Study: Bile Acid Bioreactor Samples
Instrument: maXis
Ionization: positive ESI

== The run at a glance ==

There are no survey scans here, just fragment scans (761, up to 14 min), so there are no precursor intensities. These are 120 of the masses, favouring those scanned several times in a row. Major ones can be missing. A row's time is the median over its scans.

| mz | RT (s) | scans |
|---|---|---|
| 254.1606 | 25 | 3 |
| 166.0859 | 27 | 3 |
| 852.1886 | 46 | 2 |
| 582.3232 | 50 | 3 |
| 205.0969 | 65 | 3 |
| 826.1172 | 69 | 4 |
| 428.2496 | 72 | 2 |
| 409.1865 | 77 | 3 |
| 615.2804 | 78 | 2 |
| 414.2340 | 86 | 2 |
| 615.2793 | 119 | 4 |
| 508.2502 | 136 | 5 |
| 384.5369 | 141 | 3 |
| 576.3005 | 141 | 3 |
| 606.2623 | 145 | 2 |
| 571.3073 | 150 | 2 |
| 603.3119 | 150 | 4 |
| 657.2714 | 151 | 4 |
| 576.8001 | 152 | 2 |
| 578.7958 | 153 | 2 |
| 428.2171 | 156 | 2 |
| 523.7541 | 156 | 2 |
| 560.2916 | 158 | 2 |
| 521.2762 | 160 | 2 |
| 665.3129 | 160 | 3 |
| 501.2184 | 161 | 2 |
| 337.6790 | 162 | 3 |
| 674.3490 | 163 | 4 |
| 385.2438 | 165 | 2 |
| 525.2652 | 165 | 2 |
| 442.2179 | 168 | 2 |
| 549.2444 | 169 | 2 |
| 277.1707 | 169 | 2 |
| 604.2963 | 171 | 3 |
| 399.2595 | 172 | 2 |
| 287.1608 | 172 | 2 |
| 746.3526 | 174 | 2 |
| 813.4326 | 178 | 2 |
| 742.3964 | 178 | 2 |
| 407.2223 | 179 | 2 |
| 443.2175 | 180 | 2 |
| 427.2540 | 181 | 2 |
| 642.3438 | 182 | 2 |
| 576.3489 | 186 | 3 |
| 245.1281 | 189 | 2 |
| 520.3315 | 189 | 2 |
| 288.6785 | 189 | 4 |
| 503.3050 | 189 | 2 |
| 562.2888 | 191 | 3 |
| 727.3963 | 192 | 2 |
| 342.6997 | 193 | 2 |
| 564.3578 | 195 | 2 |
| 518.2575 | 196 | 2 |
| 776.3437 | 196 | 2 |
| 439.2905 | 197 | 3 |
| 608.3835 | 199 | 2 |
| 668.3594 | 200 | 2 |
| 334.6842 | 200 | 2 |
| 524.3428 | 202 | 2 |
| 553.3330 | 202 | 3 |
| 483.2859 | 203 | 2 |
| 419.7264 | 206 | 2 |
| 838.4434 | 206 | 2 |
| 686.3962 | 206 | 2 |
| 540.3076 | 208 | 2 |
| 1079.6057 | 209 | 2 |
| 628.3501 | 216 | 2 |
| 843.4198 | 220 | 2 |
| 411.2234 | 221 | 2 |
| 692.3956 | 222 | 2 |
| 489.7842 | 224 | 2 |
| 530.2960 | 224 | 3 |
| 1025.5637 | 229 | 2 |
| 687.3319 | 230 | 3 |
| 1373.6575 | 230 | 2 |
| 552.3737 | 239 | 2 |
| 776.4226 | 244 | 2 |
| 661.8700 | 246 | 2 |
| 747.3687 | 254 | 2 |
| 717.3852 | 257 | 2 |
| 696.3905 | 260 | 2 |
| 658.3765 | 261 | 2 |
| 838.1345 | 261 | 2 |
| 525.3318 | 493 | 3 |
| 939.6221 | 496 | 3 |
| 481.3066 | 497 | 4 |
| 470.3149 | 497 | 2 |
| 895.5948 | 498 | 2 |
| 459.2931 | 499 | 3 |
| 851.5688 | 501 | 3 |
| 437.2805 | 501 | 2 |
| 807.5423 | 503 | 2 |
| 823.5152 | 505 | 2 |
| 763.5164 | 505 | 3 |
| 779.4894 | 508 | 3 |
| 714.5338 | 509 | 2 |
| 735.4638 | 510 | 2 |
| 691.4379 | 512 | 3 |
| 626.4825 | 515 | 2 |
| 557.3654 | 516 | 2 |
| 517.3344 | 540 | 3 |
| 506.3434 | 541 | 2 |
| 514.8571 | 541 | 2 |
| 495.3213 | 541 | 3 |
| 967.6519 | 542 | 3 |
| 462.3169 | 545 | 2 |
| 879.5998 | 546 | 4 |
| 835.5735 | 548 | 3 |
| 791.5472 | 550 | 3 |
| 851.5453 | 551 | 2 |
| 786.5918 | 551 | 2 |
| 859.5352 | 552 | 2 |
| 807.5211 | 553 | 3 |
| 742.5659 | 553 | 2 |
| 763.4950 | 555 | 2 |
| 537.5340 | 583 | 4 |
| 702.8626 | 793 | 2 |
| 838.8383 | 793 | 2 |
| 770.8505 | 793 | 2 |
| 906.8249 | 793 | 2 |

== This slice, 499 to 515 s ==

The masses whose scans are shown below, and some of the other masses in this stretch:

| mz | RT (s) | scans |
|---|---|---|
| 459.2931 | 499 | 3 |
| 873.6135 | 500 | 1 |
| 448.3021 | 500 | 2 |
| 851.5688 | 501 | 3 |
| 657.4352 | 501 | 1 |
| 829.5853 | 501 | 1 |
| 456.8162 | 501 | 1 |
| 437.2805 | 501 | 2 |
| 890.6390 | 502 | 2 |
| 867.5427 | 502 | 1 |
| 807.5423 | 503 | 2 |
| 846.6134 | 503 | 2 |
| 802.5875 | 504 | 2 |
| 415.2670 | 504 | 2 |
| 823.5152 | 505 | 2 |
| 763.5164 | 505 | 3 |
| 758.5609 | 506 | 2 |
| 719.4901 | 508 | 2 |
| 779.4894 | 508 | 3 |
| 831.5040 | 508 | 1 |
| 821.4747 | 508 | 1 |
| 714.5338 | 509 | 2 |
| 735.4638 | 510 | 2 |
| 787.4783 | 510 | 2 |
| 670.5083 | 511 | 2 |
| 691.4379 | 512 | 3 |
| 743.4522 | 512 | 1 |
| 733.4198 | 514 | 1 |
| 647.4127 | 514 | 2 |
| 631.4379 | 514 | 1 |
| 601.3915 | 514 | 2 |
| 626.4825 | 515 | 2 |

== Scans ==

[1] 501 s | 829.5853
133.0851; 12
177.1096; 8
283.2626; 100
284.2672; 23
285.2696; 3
[M+H]+ of C42H84O15; a weak lead is CCCCCCCCCCCCCCCC(=O)OCCOCCOCCOCCOCCOCCOCCOCCOCCOCCOCCOCCOCCO or something close to it. Estimated probability 0.63.
Annotated peaks:
  133.0851 C6H13O3+
  283.2626 C18H35O2+

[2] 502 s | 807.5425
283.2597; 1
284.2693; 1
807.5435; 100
[M+Na]+ of C40H80O14; a weak lead is CCCCCCCCCCCCCCCC(=O)OCCOCCOCCOCCOCCOCCOCCOCCOCCOCCOCCOCCO or something close to it. Estimated probability 0.67. Class: Fatty Acyls. This ion alone may not settle the call.
Annotated peaks:
  283.2597 C18H35O2+
  807.5435 C40H80NaO14+ (precursor)

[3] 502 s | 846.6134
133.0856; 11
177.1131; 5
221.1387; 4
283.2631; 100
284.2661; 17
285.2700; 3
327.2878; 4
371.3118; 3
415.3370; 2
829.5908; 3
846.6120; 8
Appears at about the same time as scan 1, and the two masses fit one molecule, C42H84O15, as [M+H]+ there and [M+NH4]+ here. [M+NH4]+ of C42H84O15; probably CCCCCCCCCCCCCCCC(=O)OCCOCCOCCOCCOCCOCCOCCOCCOCCOCCOCCOCCOCCO or a near isomer. Estimated probability 0.72.
Annotated peaks:
  133.0856 C6H13O3+
  177.1131 C8H17O4+
  283.2631 C18H35O2+
  846.6120 C42H88NO15+ (precursor)

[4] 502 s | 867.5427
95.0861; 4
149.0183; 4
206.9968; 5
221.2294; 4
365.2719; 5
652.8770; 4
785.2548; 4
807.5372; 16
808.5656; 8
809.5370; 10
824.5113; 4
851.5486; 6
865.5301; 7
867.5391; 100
Elutes with scan 3, and together they fit one molecule, C42H84O15, as [M+NH4]+ there and [M+K]+ here. That would make the ion C42H84KO15+.

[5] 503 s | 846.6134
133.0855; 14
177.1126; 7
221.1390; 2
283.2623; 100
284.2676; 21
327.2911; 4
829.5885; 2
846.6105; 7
Comes out with scan 1, and the two masses fit one molecule, C42H84O15, as [M+H]+ there and [M+NH4]+ here. [M+NH4]+ of C42H84O15; probably CCCCCCCCCCCCCCCC(=O)OCCOCCOCCOCCOCCOCCOCCOCCOCCOCCOCCOCCOCCO or a near isomer. Estimated probability 0.72. Class: Fatty Acyls.
Annotated peaks:
  133.0855 C6H13O3+
  177.1126 C8H17O4+
  283.2623 C18H35O2+
  327.2911 C20H39O3+
  846.6105 C42H88NO15+ (precursor)

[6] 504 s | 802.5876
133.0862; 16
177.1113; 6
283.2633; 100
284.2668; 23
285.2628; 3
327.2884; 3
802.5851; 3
Comes out with scan 2, and together they fit one molecule, C40H80O14, as [M+Na]+ there and [M+NH4]+ here. [M+NH4]+ of C40H80O14; probably CCCCCCCCCCCCCCCC(=O)OCCOCCOCCOCCOCCOCCOCCOCCOCCOCCOCCOCCO or a near isomer. Estimated probability 0.71. Class: Fatty Acyls.
Annotated peaks:
  133.0862 C6H13O3+
  177.1113 C8H17O4+
  283.2633 C18H35O2+
  802.5851 C40H84NO14+ (precursor)

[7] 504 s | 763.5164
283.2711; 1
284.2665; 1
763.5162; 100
Ion formula C38H76NaO13+; adduct and structure open. This ion alone may not settle the call.

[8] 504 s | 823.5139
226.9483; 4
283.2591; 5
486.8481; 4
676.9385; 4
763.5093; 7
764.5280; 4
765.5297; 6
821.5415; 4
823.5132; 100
Appears at about the same time as scan 6, and together they fit one molecule, C40H80O14, as [M+NH4]+ there and [M+K]+ here. So this ion is probably C40H80KO14+.

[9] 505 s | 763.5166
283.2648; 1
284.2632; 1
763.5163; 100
Tentative composition C38H76NaO13+.

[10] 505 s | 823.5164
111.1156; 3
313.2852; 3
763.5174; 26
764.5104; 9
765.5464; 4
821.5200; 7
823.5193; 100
Appears at about the same time as scan 6, and together they fit one molecule, C40H80O14, as [M+NH4]+ there and [M+K]+ here. That would make the ion C40H80KO14+.

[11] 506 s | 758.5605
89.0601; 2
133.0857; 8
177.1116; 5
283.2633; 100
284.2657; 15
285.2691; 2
[M+NH4]+ of C38H76O13; probably CCCCCCCCCCCCCCCC(=O)OCCOCCOCCOCCOCCOCCOCCOCCOCCOCCOCCO or a near isomer. Estimated probability 0.72. Class: Fatty Acyls.
Annotated peaks:
  133.0857 C6H13O3+
  177.1116 C8H17O4+
  283.2633 C18H35O2+

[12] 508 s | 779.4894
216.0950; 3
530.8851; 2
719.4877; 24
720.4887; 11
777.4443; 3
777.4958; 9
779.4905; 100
Appears at about the same time as scan 11, and the two masses fit one molecule, C38H76O13, as [M+NH4]+ there and [M+K]+ here. The ion is then C38H76KO13+.

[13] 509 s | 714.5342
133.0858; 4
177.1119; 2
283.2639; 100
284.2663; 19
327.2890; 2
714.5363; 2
[M+NH4]+ of C36H72O12; probably CCCCCCCCCCCCCCCC(=O)OCCOCCOCCOCCOCCOCCOCCOCCOCCOCCO or a near isomer. Estimated probability 0.74. Class: Fatty Acyls.
Annotated peaks:
  133.0858 C6H13O3+
  283.2639 C18H35O2+
  714.5363 C36H76NO12+ (precursor)

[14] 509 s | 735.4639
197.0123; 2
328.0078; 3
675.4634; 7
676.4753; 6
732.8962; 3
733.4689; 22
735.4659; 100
Elutes with scan 13, and the two masses fit one molecule, C36H72O12, as [M+NH4]+ there and [M+K]+ here. The ion is then C36H72KO12+.

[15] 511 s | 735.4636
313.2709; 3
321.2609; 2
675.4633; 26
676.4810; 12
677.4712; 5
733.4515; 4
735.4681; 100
Appears at about the same time as scan 13, and together they fit one molecule, C36H72O12, as [M+NH4]+ there and [M+K]+ here. The ion is then C36H72KO12+.

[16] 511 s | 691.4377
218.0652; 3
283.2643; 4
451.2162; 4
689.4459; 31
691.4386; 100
Ion formula C34H68KO11+; adduct and structure open. This ion alone may not settle the call.

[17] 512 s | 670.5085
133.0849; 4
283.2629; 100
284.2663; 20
[M+NH4]+ of C34H68O11; probably CCCCCCCCCCCCCCCC(=O)OCCOCCOCCOCCOCCOCCOCCOCCOCCO or a near isomer. Estimated probability 0.71. Class: Fatty Acyls.
Annotated peaks:
  283.2629 C18H35O2+

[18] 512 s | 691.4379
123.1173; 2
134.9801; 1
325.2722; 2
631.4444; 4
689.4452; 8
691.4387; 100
Elutes with scan 17, and the two masses fit one molecule, C34H68O11, as [M+NH4]+ there and [M+K]+ here. The ion is then C34H68KO11+.

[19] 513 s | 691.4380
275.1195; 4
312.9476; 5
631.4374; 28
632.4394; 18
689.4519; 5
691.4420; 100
Elutes with scan 17, and together they fit one molecule, C34H68O11, as [M+NH4]+ there and [M+K]+ here. That would make the ion C34H68KO11+.

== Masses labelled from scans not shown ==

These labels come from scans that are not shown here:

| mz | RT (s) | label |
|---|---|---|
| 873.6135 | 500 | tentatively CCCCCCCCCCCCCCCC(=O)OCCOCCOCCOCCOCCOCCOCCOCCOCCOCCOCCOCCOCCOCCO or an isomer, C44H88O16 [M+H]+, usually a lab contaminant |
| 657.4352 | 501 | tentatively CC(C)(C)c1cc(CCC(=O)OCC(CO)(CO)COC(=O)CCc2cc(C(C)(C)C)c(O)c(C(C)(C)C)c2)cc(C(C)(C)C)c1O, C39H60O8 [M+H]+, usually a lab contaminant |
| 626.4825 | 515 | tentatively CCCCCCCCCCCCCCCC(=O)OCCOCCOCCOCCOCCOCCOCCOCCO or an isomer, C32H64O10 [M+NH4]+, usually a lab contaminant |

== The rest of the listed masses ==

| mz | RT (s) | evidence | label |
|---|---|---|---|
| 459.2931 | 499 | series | probably an ethoxylated polymer, in a series with steps of C2H4O |
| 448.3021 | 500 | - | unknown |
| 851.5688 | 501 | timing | probably [M+Na]+ of the molecule that gives 846.6134 (C42H84O15), usually a lab contaminant |
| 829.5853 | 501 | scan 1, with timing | probably [M+H]+ of the molecule that gives 846.6134 (C42H84O15), usually a lab contaminant |
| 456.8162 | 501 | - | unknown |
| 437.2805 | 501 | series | probably an ethoxylated polymer, in a series with steps of C2H4O |
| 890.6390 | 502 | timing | probably [M+NH4]+ of the molecule that gives 873.6135 (C44H88O16), usually a lab contaminant |
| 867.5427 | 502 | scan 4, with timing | probably [M+K]+ of the molecule that gives 846.6134 (C42H84O15), usually a lab contaminant |
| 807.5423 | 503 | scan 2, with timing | probably [M+Na]+ of the molecule that gives 802.5875 (C40H80O14), usually a lab contaminant |
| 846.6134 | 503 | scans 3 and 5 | likely CCCCCCCCCCCCCCCC(=O)OCCOCCOCCOCCOCCOCCOCCOCCOCCOCCOCCOCCOCCO or an isomer, C42H84O15 [M+NH4]+, usually a lab contaminant |
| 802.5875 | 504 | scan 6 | likely CCCCCCCCCCCCCCCC(=O)OCCOCCOCCOCCOCCOCCOCCOCCOCCOCCOCCOCCO or an isomer, C40H80O14 [M+NH4]+, usually a lab contaminant |
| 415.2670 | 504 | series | probably an ethoxylated polymer, in a series with steps of C2H4O |
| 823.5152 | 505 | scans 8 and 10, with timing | probably [M+K]+ of the molecule that gives 802.5875 (C40H80O14), usually a lab contaminant |
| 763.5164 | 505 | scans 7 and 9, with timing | probably [M+Na]+ of the molecule that gives 758.5609 (C38H76O13), usually a lab contaminant |
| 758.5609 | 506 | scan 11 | likely CCCCCCCCCCCCCCCC(=O)OCCOCCOCCOCCOCCOCCOCCOCCOCCOCCOCCO or an isomer, C38H76O13 [M+NH4]+, usually a lab contaminant |
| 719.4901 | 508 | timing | probably [M+Na]+ of the molecule that gives 714.5338 (C36H72O12), usually a lab contaminant |
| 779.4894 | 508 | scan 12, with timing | probably [M+K]+ of the molecule that gives 758.5609 (C38H76O13), usually a lab contaminant |
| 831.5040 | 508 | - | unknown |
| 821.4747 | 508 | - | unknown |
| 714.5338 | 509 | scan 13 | likely CCCCCCCCCCCCCCCC(=O)OCCOCCOCCOCCOCCOCCOCCOCCOCCOCCO or an isomer, C36H72O12 [M+NH4]+, usually a lab contaminant |
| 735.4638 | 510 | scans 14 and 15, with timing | probably [M+K]+ of the molecule that gives 714.5338 (C36H72O12), usually a lab contaminant |
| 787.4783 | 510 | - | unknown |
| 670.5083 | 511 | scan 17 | likely CCCCCCCCCCCCCCCC(=O)OCCOCCOCCOCCOCCOCCOCCOCCOCCO or an isomer, C34H68O11 [M+NH4]+, usually a lab contaminant |
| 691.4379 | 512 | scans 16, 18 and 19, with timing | probably [M+K]+ of the molecule that gives 670.5083 (C34H68O11), usually a lab contaminant |
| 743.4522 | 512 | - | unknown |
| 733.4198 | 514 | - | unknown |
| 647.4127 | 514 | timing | probably [M+K]+ of the molecule that gives 626.4825 (C32H64O10), usually a lab contaminant |
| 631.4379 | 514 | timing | probably [M+Na]+ of the molecule that gives 626.4825 (C32H64O10), usually a lab contaminant |
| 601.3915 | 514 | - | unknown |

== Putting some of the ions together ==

- At 500 s, 2 masses probably come from one molecule, tentatively CCCCCCCCCCCCCCCC(=O)OCCOCCOCCOCCOCCOCCOCCOCCOCCOCCOCCOCCOCCOCCO or an isomer (C44H88O16), usually a lab contaminant: 873.6135 [M+H]+ and 890.6390 [M+NH4]+.
- At 503 s, 4 masses probably come from one molecule, likely CCCCCCCCCCCCCCCC(=O)OCCOCCOCCOCCOCCOCCOCCOCCOCCOCCOCCOCCOCCO or an isomer (C42H84O15), usually a lab contaminant: 846.6134 [M+NH4]+, 829.5853 [M+H]+, 851.5688 [M+Na]+ and 867.5427 [M+K]+.
- At 504 s, 3 masses probably come from one molecule, likely CCCCCCCCCCCCCCCC(=O)OCCOCCOCCOCCOCCOCCOCCOCCOCCOCCOCCOCCO or an isomer (C40H80O14), usually a lab contaminant: 802.5875 [M+NH4]+, 807.5423 [M+Na]+ and 823.5152 [M+K]+.
- At 506 s, 3 masses probably come from one molecule, likely CCCCCCCCCCCCCCCC(=O)OCCOCCOCCOCCOCCOCCOCCOCCOCCOCCOCCO or an isomer (C38H76O13), usually a lab contaminant: 758.5609 [M+NH4]+, 763.5164 [M+Na]+ and 779.4894 [M+K]+.
- At 509 s, 3 masses probably come from one molecule, likely CCCCCCCCCCCCCCCC(=O)OCCOCCOCCOCCOCCOCCOCCOCCOCCOCCO or an isomer (C36H72O12), usually a lab contaminant: 714.5338 [M+NH4]+, 719.4901 [M+Na]+ and 735.4638 [M+K]+.
- At 511 s, 2 masses probably come from one molecule, likely CCCCCCCCCCCCCCCC(=O)OCCOCCOCCOCCOCCOCCOCCOCCOCCO or an isomer (C34H68O11), usually a lab contaminant: 670.5083 [M+NH4]+ and 691.4379 [M+K]+.
- At 515 s, 3 masses probably come from one molecule, tentatively CCCCCCCCCCCCCCCC(=O)OCCOCCOCCOCCOCCOCCOCCOCCO or an isomer (C32H64O10), usually a lab contaminant: 626.4825 [M+NH4]+, 631.4379 [M+Na]+ and 647.4127 [M+K]+.